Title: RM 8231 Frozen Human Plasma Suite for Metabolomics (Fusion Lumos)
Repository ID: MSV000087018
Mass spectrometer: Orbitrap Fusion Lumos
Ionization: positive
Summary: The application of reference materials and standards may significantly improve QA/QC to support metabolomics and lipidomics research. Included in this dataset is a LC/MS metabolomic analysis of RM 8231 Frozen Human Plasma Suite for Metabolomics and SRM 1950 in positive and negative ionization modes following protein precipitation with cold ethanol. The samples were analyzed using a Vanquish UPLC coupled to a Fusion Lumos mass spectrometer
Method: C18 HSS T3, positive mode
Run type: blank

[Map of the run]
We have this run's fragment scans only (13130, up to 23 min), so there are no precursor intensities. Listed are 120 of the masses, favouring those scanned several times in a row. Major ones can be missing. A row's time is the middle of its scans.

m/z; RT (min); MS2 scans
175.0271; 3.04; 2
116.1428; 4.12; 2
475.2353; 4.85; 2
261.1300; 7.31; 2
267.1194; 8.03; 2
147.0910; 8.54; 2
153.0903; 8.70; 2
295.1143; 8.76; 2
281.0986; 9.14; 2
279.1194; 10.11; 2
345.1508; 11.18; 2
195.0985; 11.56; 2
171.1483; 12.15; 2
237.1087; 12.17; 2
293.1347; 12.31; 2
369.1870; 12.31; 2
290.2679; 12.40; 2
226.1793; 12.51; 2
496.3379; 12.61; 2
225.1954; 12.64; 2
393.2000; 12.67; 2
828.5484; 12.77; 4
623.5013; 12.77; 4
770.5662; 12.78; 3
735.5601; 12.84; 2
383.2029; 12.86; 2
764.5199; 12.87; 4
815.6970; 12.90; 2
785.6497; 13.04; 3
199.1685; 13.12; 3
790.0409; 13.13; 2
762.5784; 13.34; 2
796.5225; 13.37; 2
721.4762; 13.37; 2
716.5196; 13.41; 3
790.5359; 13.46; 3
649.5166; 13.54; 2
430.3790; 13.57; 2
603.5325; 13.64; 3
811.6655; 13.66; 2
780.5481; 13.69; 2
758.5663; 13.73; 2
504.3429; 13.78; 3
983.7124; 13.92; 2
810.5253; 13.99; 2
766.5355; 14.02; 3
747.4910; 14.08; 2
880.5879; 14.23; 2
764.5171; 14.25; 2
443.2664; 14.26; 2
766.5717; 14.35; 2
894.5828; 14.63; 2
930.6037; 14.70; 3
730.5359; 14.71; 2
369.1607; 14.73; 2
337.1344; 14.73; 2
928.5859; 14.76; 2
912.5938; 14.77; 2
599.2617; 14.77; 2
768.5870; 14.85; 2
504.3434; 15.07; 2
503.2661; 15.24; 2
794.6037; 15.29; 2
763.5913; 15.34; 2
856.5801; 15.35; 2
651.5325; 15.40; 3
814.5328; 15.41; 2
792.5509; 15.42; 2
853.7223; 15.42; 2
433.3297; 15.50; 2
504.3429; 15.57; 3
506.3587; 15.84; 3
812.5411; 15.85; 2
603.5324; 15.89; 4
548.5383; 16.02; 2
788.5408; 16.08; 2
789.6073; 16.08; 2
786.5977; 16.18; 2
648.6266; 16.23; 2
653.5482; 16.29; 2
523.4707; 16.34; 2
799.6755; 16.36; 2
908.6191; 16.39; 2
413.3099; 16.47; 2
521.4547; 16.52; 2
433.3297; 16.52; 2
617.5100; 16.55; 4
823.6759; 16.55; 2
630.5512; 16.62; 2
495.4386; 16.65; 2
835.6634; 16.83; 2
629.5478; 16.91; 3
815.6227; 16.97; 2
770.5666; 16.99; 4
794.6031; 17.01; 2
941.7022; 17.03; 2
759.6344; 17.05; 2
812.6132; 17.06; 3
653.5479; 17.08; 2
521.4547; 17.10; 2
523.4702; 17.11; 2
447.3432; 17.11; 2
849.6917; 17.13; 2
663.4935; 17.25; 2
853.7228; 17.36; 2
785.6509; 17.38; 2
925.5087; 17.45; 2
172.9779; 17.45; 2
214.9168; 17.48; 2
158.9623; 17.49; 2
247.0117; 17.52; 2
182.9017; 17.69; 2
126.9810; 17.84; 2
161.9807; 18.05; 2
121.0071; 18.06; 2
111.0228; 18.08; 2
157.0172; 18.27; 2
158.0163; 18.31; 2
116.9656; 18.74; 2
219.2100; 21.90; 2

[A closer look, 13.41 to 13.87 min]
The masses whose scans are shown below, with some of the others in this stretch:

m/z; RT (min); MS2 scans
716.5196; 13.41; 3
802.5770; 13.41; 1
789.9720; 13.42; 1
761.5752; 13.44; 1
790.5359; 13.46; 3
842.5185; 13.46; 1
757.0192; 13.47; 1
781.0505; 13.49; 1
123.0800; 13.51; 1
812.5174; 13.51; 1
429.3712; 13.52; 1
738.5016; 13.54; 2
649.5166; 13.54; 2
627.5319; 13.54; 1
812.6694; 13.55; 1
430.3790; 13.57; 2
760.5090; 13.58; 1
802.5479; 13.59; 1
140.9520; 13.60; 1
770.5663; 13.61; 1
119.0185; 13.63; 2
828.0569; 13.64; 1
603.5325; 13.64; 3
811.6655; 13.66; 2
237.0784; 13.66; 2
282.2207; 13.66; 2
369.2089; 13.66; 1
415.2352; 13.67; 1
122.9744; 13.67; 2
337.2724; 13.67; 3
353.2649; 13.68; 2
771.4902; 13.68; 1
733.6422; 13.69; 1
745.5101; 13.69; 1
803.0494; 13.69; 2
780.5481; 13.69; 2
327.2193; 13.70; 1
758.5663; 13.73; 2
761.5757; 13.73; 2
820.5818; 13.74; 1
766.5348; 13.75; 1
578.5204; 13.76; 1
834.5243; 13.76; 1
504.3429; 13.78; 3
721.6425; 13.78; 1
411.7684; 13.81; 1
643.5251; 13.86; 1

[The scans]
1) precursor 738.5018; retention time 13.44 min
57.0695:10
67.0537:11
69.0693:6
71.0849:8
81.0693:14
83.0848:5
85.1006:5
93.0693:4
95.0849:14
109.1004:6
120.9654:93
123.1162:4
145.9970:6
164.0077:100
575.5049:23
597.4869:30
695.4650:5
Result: Likely formula C39H74NO8P ([M+Na]+, ion C39H74NNaO8P+).

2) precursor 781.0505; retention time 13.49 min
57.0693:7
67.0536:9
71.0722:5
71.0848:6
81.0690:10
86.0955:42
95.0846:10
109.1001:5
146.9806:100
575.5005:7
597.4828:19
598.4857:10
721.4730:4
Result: Small ions: 95.0846 C7H11+, 86.0955 C5H12N+, 81.0690 C6H9+, 71.0848 C5H11+, 67.0536 C5H7+, 57.0693 C4H9+.

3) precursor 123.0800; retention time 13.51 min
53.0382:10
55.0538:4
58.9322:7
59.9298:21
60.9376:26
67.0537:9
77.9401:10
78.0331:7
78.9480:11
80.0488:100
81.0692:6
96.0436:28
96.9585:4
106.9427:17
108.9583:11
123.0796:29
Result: Ion formula probably C8H11O+. This scan alone may not settle the call. Some main peaks are unassigned, so the spectrum may be mixed.

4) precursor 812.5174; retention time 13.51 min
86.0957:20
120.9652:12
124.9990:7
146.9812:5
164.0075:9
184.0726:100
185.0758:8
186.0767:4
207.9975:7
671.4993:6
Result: Ion formula probably C47H75NO8P+. Class: Glycerophospholipids.
Peaks:
86.0957 C5H12N+
124.9990 C2H6O4P+
184.0726 C5H15NO4P+
671.4993 C45H67O4+

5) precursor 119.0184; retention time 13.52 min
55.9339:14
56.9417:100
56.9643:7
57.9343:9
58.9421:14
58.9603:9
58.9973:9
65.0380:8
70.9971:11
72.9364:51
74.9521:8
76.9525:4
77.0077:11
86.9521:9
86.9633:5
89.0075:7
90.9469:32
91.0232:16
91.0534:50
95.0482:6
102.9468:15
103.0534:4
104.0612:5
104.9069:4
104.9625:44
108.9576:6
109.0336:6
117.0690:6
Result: Losses from the precursor: CO to 91.0232, C2H2O to 77.0077.

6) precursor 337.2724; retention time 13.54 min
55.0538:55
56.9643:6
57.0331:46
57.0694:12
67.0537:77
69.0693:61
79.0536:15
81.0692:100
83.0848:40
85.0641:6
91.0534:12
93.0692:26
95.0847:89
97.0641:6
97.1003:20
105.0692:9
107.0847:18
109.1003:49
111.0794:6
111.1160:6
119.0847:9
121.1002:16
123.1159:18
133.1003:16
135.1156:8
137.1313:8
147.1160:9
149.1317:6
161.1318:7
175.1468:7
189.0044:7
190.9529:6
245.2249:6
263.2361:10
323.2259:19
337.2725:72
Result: Likely the lipid MG 18:2 (C21H38O4, [M+H-H2O]+).
Peaks:
55.0538 C4H7+
57.0331 C3H5O+
57.0694 C4H9+
67.0537 C5H7+
69.0693 C5H9+
79.0536 C6H7+
81.0692 C6H9+
83.0848 C6H11+
85.0641 C5H9O+
91.0534 C7H7+
93.0692 C7H9+
95.0847 C7H11+
97.0641 C6H9O+
97.1003 C7H13+
105.0692 C8H9+
107.0847 C8H11+
109.1003 C8H13+
111.0794 C7H11O+
111.1160 C8H15+
119.0847 C9H11+
121.1002 C9H13+
123.1159 C9H15+
133.1003 C10H13+
135.1156 C10H15+
137.1313 C10H17+
147.1160 C11H15+
149.1317 C11H17+
161.1318 C12H17+
175.1468 C13H19+
245.2249 C18H29+ (loss of C3H8O3)
263.2361 C18H31O+ (loss of C3H6O2)
337.2725 C21H37O3+ precursor

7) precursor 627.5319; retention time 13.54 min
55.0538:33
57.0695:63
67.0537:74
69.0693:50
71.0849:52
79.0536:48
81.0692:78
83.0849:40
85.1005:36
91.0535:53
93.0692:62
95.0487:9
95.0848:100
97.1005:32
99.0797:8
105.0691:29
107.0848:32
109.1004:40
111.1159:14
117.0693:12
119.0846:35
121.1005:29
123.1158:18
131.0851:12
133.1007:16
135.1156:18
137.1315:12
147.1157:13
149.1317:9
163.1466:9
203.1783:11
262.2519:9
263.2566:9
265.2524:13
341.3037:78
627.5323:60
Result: Ion formula probably C41H71O4+.
Peaks:
55.0538 C4H7+
57.0695 C4H9+
67.0537 C5H7+
69.0693 C5H9+
71.0849 C5H11+
79.0536 C6H7+
81.0692 C6H9+
83.0849 C6H11+
85.1005 C6H13+
91.0535 C7H7+
93.0692 C7H9+
95.0487 C6H7O+
95.0848 C7H11+
97.1005 C7H13+
99.0797 C6H11O+
105.0691 C8H9+
107.0848 C8H11+
109.1004 C8H13+
111.1159 C8H15+
117.0693 C9H9+
119.0846 C9H11+
121.1005 C9H13+
123.1158 C9H15+
131.0851 C10H11+
133.1007 C10H13+
135.1156 C10H15+
137.1315 C10H17+
147.1157 C11H15+
149.1317 C11H17+
163.1466 C12H19+
203.1783 C15H23+
341.3037 C21H41O3+
627.5323 C41H71O4+ precursor

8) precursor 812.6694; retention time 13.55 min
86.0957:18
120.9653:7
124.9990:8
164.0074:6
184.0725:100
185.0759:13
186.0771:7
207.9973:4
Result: Likely the lipid SM 42:3;O2 (C47H91N2O6P, [M+H]+). What was isolated is the M+1 isotope of that ion.

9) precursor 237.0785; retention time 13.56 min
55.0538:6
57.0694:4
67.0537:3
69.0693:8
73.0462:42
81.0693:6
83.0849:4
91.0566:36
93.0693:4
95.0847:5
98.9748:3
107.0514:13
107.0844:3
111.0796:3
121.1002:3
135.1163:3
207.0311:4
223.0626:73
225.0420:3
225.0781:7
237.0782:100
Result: Likely siloxane background ion.

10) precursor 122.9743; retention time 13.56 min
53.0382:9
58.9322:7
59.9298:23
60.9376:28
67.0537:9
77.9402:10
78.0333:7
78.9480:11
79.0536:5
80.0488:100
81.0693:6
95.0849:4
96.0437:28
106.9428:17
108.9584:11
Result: Not annotated.

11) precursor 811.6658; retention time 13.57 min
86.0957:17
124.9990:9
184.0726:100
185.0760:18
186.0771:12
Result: Likely the lipid SM 42:3;O2 (C47H91N2O6P, [M+H]+).
Peaks:
86.0957 C5H12N+
124.9990 C2H6O4P+
184.0726 C5H15NO4P+

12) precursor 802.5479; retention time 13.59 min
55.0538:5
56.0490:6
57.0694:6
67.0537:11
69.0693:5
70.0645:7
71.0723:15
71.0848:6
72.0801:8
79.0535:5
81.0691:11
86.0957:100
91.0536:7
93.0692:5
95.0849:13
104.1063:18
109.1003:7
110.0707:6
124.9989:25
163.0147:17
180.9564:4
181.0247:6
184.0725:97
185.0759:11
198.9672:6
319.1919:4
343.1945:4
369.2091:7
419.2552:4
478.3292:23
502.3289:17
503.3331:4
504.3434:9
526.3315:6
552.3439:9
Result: Small ions: 110.0707 C5H8N3+, 109.1003 C8H13+, 104.1063 C5H14NO+, 95.0849 C7H11+, 93.0692 C7H9+, 91.0536 C7H7+, 86.0957 C5H12N+, 81.0691 C6H9+, 79.0535 C6H7+, 72.0801 C4H10N+, 71.0848 C5H11+, 70.0645 C4H8N+, 69.0693 C5H9+, 67.0537 C5H7+, 57.0694 C4H9+, 56.0490 C3H6N+, 55.0538 C4H7+. Possible markers: 104.1063 (choline).

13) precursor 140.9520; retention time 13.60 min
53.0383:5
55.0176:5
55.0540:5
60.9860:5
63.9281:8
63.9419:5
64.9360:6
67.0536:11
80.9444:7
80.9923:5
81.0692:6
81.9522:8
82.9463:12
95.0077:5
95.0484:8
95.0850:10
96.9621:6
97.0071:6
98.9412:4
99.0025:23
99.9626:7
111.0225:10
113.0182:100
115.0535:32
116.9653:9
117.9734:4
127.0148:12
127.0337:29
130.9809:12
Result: No confident match or formula.

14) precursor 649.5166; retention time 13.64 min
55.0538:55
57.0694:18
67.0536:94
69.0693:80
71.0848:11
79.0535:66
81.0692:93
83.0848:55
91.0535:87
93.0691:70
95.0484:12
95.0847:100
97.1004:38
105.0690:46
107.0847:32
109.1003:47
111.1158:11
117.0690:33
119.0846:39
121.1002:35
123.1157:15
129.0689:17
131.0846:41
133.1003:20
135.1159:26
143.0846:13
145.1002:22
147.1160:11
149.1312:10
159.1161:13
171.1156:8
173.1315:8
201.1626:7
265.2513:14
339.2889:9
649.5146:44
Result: Likely formula C43H70O5 ([M+H-H2O]+, ion C43H69O4+). Class: Glycerolipids.
Peaks:
55.0538 C4H7+
57.0694 C4H9+
67.0536 C5H7+
69.0693 C5H9+
71.0848 C5H11+
79.0535 C6H7+
81.0692 C6H9+
83.0848 C6H11+
91.0535 C7H7+
93.0691 C7H9+
95.0484 C6H7O+
95.0847 C7H11+
97.1004 C7H13+
105.0690 C8H9+
107.0847 C8H11+
109.1003 C8H13+
111.1158 C8H15+
117.0690 C9H9+
119.0846 C9H11+
121.1002 C9H13+
123.1157 C9H15+
129.0689 C10H9+
131.0846 C10H11+
133.1003 C10H13+
135.1159 C10H15+
143.0846 C11H11+
145.1002 C11H13+
147.1160 C11H15+
149.1312 C11H17+
159.1161 C12H15+
171.1156 C13H15+
173.1315 C13H17+
201.1626 C15H21+
265.2513 C18H33O+
649.5146 C43H69O4+ precursor

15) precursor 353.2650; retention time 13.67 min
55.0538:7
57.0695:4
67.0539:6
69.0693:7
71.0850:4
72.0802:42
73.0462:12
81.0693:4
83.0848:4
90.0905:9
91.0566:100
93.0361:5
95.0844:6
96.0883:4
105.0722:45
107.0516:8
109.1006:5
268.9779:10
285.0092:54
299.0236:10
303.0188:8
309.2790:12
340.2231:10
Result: Likely siloxane background ion. This scan alone may not settle the call.

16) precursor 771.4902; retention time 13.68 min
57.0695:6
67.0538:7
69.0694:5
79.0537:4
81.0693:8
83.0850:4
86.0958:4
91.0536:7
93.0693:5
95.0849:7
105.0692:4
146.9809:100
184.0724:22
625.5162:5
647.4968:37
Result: Small ions: 95.0849 C7H11+, 93.0693 C7H9+, 91.0536 C7H7+, 81.0693 C6H9+, 67.0538 C5H7+, 57.0695 C4H9+.

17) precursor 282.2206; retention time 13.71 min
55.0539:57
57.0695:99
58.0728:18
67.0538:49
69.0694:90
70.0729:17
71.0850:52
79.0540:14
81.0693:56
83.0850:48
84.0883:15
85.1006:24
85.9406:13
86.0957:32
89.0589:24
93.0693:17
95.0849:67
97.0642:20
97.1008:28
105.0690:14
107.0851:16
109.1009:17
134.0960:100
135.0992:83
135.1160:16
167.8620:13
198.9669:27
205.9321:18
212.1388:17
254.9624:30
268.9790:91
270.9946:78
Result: Composition C20H28N+; not identified further. This scan alone may not settle the call.
Chance of each structure for C20H27N [M+H]+:
DBDPA, CC(C)(C)c1ccc(Nc2ccc(C(C)(C)C)cc2)cc1 9%
N-phenyl-4-(2,4,4-trimethylpentan-2-yl)aniline, CC(C)(C)CC(C)(C)c1ccc(Nc2ccccc2)cc1 5%
none of these 86%
Peaks:
55.0539 C4H7+
57.0695 C4H9+
67.0538 C5H7+
69.0694 C5H9+
71.0850 C5H11+
79.0540 C6H7+
81.0693 C6H9+
83.0850 C6H11+
85.1006 C6H13+
86.0957 C5H12N+
93.0693 C7H9+
95.0849 C7H11+
97.1008 C7H13+
105.0690 C8H9+
107.0851 C8H11+
109.1009 C8H13+
134.0960 C9H12N+
135.1160 C10H15+

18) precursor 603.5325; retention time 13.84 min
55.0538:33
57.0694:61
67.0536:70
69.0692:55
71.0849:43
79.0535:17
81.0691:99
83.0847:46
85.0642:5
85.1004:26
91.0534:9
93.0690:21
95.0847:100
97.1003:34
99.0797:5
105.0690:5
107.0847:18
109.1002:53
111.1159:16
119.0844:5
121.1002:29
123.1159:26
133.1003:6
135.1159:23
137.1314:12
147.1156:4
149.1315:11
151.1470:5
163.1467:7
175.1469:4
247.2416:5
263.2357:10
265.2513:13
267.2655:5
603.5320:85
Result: Likely formula C39H72O5 ([M+H-H2O]+, ion C39H71O4+). Class: Glycerolipids.
Peaks:
55.0538 C4H7+
57.0694 C4H9+
67.0536 C5H7+
69.0692 C5H9+
71.0849 C5H11+
79.0535 C6H7+
81.0691 C6H9+
83.0847 C6H11+
85.0642 C5H9O+
85.1004 C6H13+
91.0534 C7H7+
93.0690 C7H9+
95.0847 C7H11+
97.1003 C7H13+
99.0797 C6H11O+
105.0690 C8H9+
107.0847 C8H11+
109.1002 C8H13+
111.1159 C8H15+
119.0844 C9H11+
121.1002 C9H13+
123.1159 C9H15+
133.1003 C10H13+
135.1159 C10H15+
137.1314 C10H17+
147.1156 C11H15+
149.1315 C11H17+
151.1470 C11H19+
163.1467 C12H19+
175.1469 C13H19+
263.2357 C18H31O+
265.2513 C18H33O+
267.2655 C18H35O+
603.5320 C39H71O4+ precursor

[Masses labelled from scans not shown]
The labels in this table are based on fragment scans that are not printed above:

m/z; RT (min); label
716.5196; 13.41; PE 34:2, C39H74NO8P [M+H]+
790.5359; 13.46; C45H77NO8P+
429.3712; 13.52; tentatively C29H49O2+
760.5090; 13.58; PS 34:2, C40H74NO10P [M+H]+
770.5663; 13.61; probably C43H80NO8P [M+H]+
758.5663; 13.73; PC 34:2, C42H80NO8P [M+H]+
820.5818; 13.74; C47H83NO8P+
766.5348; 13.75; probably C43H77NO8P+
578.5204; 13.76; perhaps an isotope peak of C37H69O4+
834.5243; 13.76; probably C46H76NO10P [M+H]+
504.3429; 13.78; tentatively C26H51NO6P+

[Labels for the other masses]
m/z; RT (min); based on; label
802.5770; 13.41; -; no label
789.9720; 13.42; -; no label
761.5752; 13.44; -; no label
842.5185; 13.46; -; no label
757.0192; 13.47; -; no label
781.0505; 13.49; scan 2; no label
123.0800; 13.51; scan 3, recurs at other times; tentatively C8H11O+ (the spectrum may be mixed) (perhaps background, or a peak's tail)
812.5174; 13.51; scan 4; tentatively C47H75NO8P+
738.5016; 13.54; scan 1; probably C39H74NO8P [M+Na]+
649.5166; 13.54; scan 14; probably C43H70O5 [M+H-H2O]+
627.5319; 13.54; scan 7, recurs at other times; tentatively C41H71O4+ (perhaps background, or a peak's tail)
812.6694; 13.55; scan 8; perhaps an isotope peak of C47H92N2O6P+
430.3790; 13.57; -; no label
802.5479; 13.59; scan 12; no label
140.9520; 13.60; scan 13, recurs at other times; no label (perhaps background, or a peak's tail)
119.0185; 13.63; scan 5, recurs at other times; no label (perhaps background, or a peak's tail)
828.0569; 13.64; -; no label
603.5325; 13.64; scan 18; probably C39H72O5 [M+H-H2O]+
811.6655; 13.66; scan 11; likely SM 42:3;O2, C47H91N2O6P [M+H]+
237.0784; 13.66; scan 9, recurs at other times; probably a siloxane background ion (perhaps background, or a peak's tail)
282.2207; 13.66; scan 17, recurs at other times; probably C20H28N+ (perhaps background, or a peak's tail)
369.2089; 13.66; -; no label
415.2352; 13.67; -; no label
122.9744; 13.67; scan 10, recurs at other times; no label (perhaps background, or a peak's tail)
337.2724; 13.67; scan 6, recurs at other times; likely MG 18:2, C21H38O4 [M+H-H2O]+ (perhaps background, or a peak's tail)
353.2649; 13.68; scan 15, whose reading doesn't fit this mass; no label
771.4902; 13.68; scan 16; no label
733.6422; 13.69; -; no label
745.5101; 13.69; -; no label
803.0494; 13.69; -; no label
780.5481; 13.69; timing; probably [M+Na]+ of the molecule that gives 758.5663 (PC 34:2)
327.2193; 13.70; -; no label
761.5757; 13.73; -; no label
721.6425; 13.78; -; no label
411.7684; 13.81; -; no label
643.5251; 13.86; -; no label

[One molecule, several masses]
- At 13.73 min, 2 masses probably come from one molecule, PC 34:2 (C42H80NO8P): 758.5663 [M+H]+ and 780.5481 [M+Na]+.